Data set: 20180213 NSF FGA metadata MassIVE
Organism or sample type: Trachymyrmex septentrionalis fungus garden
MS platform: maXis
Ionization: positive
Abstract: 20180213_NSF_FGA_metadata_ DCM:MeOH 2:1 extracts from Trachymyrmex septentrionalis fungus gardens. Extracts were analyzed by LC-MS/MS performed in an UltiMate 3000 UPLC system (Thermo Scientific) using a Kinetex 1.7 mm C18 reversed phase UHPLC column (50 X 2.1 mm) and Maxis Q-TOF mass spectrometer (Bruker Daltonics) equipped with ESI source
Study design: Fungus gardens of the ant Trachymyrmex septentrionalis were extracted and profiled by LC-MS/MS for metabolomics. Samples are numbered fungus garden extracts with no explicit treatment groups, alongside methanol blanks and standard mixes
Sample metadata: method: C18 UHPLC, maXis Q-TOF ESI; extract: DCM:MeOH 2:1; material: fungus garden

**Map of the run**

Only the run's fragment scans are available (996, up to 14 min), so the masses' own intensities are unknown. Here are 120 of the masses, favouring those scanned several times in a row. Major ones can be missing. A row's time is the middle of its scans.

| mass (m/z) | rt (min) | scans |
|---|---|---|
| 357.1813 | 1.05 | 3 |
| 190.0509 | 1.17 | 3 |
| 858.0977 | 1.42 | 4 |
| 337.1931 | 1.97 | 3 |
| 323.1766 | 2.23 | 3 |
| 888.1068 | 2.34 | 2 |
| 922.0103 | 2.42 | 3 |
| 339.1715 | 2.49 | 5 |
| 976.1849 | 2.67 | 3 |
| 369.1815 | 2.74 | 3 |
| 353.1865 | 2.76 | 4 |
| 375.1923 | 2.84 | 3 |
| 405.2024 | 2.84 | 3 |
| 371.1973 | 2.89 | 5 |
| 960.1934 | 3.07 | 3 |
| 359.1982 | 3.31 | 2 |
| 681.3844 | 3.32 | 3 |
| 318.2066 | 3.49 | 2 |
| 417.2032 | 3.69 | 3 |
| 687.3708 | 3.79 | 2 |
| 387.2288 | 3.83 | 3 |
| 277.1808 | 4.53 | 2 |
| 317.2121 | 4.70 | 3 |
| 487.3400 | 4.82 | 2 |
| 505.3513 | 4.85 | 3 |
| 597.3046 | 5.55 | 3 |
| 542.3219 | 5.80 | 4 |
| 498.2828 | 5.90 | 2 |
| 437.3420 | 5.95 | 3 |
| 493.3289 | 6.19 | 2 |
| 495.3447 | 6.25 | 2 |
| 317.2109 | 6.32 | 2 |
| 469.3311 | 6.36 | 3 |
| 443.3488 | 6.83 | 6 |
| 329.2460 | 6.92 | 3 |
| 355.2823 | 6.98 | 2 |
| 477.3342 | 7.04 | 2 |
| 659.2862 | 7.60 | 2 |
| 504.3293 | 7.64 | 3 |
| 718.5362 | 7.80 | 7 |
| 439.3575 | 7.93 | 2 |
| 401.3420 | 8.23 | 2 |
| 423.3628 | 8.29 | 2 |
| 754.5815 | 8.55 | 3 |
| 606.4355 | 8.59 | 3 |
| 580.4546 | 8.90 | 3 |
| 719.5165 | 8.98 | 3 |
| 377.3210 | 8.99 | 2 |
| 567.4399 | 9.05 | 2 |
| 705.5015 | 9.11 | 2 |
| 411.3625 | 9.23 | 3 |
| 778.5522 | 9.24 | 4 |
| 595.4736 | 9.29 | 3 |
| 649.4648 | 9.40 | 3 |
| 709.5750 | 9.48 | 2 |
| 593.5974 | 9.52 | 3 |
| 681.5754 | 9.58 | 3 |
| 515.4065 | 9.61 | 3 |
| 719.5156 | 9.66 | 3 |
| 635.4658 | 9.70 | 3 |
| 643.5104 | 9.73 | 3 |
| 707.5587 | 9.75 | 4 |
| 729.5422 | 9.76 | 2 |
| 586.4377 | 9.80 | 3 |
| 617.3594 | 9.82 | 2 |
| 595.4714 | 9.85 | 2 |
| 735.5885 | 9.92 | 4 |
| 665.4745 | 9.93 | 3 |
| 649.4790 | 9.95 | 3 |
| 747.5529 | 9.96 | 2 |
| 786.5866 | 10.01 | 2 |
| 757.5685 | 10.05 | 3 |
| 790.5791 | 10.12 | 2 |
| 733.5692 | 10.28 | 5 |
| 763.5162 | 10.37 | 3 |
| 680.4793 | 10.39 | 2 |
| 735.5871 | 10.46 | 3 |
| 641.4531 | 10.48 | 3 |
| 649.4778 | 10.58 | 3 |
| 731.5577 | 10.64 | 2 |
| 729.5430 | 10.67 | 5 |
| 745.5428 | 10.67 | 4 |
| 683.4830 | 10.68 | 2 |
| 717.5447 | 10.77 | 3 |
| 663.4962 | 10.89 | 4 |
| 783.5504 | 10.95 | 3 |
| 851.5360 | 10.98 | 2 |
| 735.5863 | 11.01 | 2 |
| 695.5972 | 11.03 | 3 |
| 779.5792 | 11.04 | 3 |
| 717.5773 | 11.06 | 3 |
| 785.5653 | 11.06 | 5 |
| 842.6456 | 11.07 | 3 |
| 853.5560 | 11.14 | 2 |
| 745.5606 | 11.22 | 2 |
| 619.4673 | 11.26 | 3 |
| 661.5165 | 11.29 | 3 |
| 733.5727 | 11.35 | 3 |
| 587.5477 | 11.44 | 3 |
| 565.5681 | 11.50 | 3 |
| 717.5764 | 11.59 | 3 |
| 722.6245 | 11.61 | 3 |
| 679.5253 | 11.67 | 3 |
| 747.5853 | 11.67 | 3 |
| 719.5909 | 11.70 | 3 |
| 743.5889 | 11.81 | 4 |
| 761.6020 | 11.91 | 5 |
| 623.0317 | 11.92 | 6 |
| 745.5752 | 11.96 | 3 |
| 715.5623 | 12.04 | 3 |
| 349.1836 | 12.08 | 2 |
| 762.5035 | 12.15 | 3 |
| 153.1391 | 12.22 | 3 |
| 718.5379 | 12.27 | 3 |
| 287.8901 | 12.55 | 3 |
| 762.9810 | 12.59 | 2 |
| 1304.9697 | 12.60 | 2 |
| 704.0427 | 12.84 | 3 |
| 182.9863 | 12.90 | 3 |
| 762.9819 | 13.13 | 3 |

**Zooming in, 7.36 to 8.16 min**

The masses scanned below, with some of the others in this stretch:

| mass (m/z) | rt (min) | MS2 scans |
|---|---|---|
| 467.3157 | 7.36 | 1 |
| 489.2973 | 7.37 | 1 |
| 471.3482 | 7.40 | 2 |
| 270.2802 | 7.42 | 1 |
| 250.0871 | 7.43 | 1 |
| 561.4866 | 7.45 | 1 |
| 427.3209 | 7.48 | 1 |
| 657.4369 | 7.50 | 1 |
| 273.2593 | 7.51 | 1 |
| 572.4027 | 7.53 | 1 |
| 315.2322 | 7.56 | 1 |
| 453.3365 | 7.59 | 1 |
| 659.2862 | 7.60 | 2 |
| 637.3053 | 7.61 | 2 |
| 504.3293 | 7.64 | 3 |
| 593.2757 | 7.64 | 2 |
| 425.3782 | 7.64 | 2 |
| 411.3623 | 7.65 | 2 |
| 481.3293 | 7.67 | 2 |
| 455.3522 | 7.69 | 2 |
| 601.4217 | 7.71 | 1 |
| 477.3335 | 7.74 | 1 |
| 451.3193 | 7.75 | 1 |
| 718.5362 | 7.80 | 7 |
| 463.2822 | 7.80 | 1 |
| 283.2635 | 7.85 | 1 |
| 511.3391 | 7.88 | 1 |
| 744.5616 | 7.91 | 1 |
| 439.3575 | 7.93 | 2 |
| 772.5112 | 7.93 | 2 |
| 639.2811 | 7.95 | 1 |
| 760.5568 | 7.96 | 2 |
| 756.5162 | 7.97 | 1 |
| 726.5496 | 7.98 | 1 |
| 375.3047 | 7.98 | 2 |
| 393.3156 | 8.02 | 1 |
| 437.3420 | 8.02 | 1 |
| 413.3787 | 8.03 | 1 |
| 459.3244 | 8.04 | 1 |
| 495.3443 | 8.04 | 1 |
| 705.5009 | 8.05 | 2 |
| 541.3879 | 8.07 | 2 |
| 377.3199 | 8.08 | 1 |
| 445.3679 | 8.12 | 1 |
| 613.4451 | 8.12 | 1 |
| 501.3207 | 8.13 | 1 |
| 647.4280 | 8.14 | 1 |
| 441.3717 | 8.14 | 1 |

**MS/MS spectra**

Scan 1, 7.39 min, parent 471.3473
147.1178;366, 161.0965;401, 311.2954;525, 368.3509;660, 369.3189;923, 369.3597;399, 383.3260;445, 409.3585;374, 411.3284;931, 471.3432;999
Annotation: The ion is C30H47O4+. Much of the strong signal is not assigned to this ion.

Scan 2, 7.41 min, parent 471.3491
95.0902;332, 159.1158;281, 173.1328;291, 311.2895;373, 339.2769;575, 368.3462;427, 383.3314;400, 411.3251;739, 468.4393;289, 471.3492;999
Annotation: The ion is C30H47O4+. This scan alone may not settle the call. Much of the strong signal is not assigned to this ion.

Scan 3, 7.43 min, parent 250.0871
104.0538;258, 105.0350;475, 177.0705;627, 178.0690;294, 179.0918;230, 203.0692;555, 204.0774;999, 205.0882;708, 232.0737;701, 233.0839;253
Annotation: The ion is C16H12NO2+. This scan alone may not settle the call. Much of the strong signal is not assigned to this ion.

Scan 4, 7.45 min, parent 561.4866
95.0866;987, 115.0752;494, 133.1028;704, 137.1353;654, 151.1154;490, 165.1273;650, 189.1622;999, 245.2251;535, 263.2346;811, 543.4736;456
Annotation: The ion is C36H65O4+.

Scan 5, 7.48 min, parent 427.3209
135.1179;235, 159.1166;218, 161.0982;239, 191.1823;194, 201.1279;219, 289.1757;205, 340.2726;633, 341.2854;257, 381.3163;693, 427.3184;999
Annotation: Ion formula probably C28H43O3+.

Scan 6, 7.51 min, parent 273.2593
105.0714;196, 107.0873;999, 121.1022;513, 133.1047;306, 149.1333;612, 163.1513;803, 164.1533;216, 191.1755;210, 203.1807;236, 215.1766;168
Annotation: Ion formula probably C20H33+. Much of the strong signal is not assigned to this ion.

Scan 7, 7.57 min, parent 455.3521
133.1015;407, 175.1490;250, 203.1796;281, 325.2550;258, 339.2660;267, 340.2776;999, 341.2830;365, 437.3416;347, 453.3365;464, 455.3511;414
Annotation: C30H47O3+; most likely C30H46O3 as [M+H]+. No structure assigned.

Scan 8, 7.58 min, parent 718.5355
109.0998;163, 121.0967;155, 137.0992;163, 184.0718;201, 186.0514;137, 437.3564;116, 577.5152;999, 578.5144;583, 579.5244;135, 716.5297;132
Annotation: The ion is C39H77NO8P+. Confidence 0.99.
Peak assignments:
- 109.0998 = C8H13+
- 184.0718 = C5H15NO4P+
- 186.0514 = C4H13NO5P+
- 577.5152 = C37H69O4+
- 578.5144 = C36H68NO4+

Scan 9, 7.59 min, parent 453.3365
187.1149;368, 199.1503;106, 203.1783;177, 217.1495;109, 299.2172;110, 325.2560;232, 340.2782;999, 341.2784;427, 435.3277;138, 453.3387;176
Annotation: Ion formula probably C30H45O3+. Much of the strong signal is not assigned to this ion.

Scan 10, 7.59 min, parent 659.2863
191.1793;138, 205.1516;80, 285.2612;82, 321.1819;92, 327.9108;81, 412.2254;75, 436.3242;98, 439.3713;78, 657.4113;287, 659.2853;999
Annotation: No confident match or formula.

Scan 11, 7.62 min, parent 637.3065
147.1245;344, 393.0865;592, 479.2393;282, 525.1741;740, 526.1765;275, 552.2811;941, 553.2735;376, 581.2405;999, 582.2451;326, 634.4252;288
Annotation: Neutral losses: C4H8 to 581.2405. By mass alone: 147.1245 C5H15N4O+.

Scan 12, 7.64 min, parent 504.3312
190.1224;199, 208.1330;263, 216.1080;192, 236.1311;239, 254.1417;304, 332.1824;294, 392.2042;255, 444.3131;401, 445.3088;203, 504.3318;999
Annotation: Ion formula probably C29H46NO6+.

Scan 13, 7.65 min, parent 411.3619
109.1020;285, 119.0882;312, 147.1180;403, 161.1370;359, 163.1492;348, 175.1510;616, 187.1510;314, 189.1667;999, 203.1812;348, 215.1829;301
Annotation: By mass alone: 109.1020 C8H13+.

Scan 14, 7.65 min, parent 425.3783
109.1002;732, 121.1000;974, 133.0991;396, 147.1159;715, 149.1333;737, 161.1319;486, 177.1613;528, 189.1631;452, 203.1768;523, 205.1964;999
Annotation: The ion is C30H49O+. Confidence 0.99.
Peak assignments:
- 109.1002 = C8H13+
- 121.1000 = C9H13+
- 147.1159 = C11H15+
- 149.1333 = C11H17+
- 161.1319 = C12H17+
- 189.1631 = C14H21+
Chance of each structure for C30H48O [M+H]+:
- 0.06 Urs-12-en-3-one, CC1CCC2(C)CCC3(C)C(=CCC4C5(C)CCC(=O)C(C)(C)C5CCC43C)C2C1C
- 0.04 Hancolupenone, CC(C)C1CCC2(C)CCC3(C)C4CCC5C(C)(C)C(=O)CCC5(C)C4=CCC3(C)C12
- 0.03 Olean-12-en-3-one, CC1(C)CCC2(C)CCC3(C)C(=CCC4C5(C)CCC(=O)C(C)(C)C5CCC43C)C2C1
- 0.03 C=C(C)C1CCC2(C)C1CCC1(C)C2CCC2C3(C)CCC(=O)C(C)(C)C3CCC21C
- 0.84 something else

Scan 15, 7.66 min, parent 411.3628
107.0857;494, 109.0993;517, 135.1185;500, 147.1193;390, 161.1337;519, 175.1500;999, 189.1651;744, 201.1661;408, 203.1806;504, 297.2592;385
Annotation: By mass alone: 107.0857 C8H11+.

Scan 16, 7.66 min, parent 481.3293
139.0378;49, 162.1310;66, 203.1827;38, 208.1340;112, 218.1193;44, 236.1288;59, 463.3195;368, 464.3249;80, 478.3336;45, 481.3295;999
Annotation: Neutral losses: H2O to 463.3195. Formula candidates: C26H45N2O6+, score 0.20.

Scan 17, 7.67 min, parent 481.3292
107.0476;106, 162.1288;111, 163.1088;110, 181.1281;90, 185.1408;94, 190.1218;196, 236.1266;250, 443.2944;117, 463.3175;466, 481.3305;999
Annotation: Neutral losses: H2O to 463.3175.

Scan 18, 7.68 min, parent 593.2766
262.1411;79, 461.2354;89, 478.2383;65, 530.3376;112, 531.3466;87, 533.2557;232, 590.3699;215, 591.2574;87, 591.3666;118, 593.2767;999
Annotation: Neutral losses: C2H4O2 to 533.2557, C5H8O4 to 461.2354.

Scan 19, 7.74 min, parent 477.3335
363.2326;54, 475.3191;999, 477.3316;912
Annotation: Elutes with scan 7, and together they fit one molecule, C30H46O3, as [M+H]+ there and [M+Na]+ here. That would make the ion C30H46NaO3+.

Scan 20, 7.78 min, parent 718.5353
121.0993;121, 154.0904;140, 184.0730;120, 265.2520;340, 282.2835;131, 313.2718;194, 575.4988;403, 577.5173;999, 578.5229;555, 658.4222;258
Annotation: The ion is C39H77NO8P+. Confidence 0.98.
Peak assignments:
- 184.0730 = C5H15NO4P+
- 265.2520 = C18H33O+
- 313.2718 = C19H37O3+
- 575.4988 = C37H67O4+
- 577.5173 = C37H69O4+
- 578.5229 = C33H73NO4P+

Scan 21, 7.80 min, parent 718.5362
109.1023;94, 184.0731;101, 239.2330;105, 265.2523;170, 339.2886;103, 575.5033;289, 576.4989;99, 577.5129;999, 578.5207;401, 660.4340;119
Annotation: The ion is C39H77NO8P+. Confidence 0.98.
Peak assignments:
- 109.1023 = C8H13+
- 184.0731 = C5H15NO4P+
- 265.2523 = C18H33O+
- 339.2886 = C21H39O3+
- 575.5033 = C37H67O4+
- 576.4989 = C36H66NO4+

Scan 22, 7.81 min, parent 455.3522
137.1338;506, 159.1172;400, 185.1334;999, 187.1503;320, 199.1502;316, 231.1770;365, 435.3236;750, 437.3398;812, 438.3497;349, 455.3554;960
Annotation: Neutral losses: H2O to 437.3398. By mass alone: 159.1172 C12H15+.

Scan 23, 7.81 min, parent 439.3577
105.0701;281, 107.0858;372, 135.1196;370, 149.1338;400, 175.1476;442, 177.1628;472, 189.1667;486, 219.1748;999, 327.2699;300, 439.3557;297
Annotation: The ion is C30H47O2+.

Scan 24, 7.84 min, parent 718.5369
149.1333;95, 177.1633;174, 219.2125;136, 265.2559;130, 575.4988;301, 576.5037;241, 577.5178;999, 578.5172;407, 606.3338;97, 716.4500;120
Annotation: Fragments are those of a phosphatidylethanolamine. Mass fits PE 34:1, C39H76NO8P, as [M+H]+.
Peak assignments:
- 149.1333 = C11H17+
- 177.1633 = C13H21+
- 577.5178 = C37H69O4+

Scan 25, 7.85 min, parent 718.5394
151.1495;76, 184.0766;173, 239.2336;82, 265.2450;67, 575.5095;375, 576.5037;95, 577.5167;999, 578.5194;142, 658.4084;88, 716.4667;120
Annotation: The ion is C39H77NO8P+. Confidence 0.99. Class: Glycerophospholipids.
Peak assignments:
- 184.0766 = C12H10NO+
- 577.5167 = C37H69O4+

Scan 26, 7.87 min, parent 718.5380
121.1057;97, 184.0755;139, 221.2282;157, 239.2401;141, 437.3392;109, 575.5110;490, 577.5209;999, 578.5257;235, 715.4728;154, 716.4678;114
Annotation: The ion is C39H77NO8P+.

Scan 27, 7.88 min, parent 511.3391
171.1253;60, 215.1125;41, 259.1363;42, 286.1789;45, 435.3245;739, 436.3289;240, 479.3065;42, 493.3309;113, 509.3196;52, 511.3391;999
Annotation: Ion formula probably C30H48NaO5+. Confidence 0.57.
Peak assignments:
- 493.3309 = C30H46NaO4+ (H2O lost)
- 511.3391 = C30H48NaO5+ (precursor)

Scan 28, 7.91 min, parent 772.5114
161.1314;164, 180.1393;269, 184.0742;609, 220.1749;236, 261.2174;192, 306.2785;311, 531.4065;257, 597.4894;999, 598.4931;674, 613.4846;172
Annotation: A weak lead: PS 35:3, C41H74NO10P, [M+H]+. Confidence 0.67.
Peak assignments:
- 161.1314 = C12H17+
- 180.1393 = C11H18NO+
- 306.2785 = C20H36NO+
- 531.4065 = C33H55O5+
- 597.4894 = C39H65O4+
- 598.4931 = C35H69NO4P+
- 613.4846 = C39H65O5+

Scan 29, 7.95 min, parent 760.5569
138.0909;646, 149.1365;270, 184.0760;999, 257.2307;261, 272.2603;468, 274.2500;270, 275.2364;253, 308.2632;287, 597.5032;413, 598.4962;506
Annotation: Unassigned.

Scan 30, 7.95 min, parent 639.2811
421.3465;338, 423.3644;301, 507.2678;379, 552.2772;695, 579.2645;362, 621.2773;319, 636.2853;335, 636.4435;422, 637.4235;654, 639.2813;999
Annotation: Ion formula probably C36H39N4O7+.

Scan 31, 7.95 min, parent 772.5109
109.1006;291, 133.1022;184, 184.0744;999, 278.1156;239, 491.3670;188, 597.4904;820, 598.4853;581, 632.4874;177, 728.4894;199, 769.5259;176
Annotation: Probably PS 35:3, C41H74NO10P, as [M+H]+. Confidence 0.74.
Peak assignments:
- 109.1006 = C8H13+
- 133.1022 = C10H13+
- 491.3670 = C30H52O3P+
- 597.4904 = C39H65O4+
- 632.4874 = C38H66NO6+
- 728.4894 = C39H71NO9P+ (C2H4O lost)

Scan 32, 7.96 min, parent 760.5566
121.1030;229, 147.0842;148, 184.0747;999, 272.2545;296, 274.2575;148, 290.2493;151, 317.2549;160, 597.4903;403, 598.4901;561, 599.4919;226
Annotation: No annotation.

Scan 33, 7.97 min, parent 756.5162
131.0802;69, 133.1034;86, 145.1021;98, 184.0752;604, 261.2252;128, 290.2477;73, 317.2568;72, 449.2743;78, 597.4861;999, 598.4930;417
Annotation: A weak lead: PE 36:4;O, C41H74NO9P, [M+H]+. Confidence 0.81.
Peak assignments:
- 145.1021 = C11H13+
- 184.0752 = C12H10NO+
- 290.2477 = C19H32NO+
- 598.4930 = C35H69NO4P+

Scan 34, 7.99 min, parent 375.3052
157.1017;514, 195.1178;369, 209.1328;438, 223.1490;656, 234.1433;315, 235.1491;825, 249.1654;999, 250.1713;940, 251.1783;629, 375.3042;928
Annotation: Ion formula probably C28H39+. Another ion of the same compound would help confirm this. Confidence 0.76.
Peak assignments:
- 157.1017 = C12H13+
- 195.1178 = C15H15+
- 209.1328 = C16H17+
- 223.1490 = C17H19+
- 235.1491 = C18H19+
- 251.1783 = C19H23+
- 375.3042 = C28H39+ (precursor)

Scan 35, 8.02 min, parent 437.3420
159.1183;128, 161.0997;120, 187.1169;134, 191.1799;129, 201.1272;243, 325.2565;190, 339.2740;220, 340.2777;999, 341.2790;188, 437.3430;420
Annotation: Not annotated.

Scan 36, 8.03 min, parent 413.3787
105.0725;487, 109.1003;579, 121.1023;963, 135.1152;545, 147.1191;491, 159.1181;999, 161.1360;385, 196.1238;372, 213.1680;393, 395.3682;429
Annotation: The ion is C29H49O+. Much of the strong signal is not assigned to this ion.

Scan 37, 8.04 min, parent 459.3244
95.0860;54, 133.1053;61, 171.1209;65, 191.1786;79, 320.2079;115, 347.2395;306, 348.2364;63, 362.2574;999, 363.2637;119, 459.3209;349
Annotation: By mass alone: 95.0860 C7H11+. Formula candidates: C24H47N2O4S+, score 0.09.

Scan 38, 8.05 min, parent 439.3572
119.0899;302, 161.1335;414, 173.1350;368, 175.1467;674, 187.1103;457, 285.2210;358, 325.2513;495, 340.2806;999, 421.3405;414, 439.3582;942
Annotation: The ion is C30H47O2+.

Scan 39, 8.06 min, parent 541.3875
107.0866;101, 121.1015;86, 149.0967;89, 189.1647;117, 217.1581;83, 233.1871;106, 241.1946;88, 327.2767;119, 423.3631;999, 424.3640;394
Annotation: Ion formula probably C34H53O5+. Confidence 0.81.
Peak assignments:
- 107.0866 = C8H11+
- 121.1015 = C9H13+
- 149.0967 = C10H13O+
- 189.1647 = C14H21+
- 217.1581 = C15H21O+
- 241.1946 = C18H25+
- 423.3631 = C30H47O+

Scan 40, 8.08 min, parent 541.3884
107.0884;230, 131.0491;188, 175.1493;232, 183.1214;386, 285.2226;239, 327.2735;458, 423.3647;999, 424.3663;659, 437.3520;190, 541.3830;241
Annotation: Ion formula probably C34H53O5+. Much of the strong signal is not assigned to this ion.

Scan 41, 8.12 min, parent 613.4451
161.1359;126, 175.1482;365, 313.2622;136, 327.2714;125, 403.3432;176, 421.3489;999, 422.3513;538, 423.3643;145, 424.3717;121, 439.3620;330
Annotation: Ion formula probably C38H61O6+. Confidence 0.86.
Peak assignments:
- 175.1482 = C13H19+
- 403.3432 = C23H47O5+
- 423.3643 = C30H47O+
Chance of each structure for C38H60O6 [M+H]+:
- 0.13 CCC(C)(CC(=O)O)CC(=O)OC1CCC2(C)C(CCC3(C)C2CC=C2C4CC(C)(C)CCC4(C(=O)O)CCC23C)C1(C)C
- 0.04 C=C(C)C1CCC2(C(=O)OCC3COC(C)(C)O3)CCC3(C)C(CCC4C5(C)CCC(OC(C)=O)C(C)(C)C5CCC43C)C12
- 0.83 something else

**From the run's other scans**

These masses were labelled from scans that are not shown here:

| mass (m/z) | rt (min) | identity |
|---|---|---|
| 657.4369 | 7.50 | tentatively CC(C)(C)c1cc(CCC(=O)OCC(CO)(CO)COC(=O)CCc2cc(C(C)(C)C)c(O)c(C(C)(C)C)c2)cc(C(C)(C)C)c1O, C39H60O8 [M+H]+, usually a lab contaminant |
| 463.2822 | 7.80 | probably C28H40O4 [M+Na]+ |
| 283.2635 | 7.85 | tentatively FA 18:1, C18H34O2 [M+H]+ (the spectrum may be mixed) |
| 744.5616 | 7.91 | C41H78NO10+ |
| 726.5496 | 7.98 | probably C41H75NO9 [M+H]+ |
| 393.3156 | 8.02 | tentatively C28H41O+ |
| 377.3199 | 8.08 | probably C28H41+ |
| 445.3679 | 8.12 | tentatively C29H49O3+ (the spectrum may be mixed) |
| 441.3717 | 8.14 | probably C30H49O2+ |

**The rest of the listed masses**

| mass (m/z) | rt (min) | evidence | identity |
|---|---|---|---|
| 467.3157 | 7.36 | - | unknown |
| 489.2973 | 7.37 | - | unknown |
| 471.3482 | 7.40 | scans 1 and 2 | probably C30H47O4+ (the spectrum may be mixed) |
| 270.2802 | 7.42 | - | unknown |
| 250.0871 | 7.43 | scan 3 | probably C16H12NO2+ (the spectrum may be mixed) |
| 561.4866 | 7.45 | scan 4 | probably C36H65O4+ |
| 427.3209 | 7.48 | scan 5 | tentatively C28H43O3+ |
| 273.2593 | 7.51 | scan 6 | tentatively C20H33+ (the spectrum may be mixed) |
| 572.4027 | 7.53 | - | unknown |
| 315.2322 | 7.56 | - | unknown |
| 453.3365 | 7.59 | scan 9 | tentatively C30H45O3+ (the spectrum may be mixed) |
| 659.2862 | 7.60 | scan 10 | unknown |
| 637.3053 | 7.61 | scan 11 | unknown |
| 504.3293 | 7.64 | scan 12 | tentatively C29H46NO6+ |
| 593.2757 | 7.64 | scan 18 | unknown |
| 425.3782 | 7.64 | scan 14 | C30H49O+ |
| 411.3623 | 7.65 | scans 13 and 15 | unknown |
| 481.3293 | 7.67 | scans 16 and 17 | unknown |
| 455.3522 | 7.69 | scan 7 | probably C30H46O3 [M+H]+ |
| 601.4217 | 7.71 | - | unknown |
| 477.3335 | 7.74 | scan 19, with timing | probably [M+Na]+ of the molecule that gives 455.3522 (C30H46O3) |
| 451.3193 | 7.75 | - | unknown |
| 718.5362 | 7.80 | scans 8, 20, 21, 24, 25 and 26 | PE 34:1, C39H76NO8P [M+H]+ |
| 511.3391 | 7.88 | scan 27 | tentatively C30H48NaO5+ |
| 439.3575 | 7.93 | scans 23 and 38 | probably C30H47O2+ |
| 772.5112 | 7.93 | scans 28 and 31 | likely PS 35:3, C41H74NO10P [M+H]+ |
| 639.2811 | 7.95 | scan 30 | tentatively C36H39N4O7+ |
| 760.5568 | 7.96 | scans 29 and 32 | unknown |
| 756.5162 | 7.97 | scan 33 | tentatively PE 36:4;O, C41H74NO9P [M+H]+ |
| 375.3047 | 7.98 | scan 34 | tentatively C28H39+ |
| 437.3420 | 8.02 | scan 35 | unknown |
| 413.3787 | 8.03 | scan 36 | probably C29H49O+ (the spectrum may be mixed) |
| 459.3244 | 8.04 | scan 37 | unknown |
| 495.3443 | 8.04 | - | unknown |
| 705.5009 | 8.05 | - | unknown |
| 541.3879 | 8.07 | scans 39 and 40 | tentatively C34H53O5+ |
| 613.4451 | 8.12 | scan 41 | tentatively C38H61O6+ |
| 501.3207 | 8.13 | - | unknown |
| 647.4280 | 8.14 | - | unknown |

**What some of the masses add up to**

- At 7.69 min, 2 masses probably come from one molecule, C30H46O3: 455.3522 [M+H]+ and 477.3335 [M+Na]+.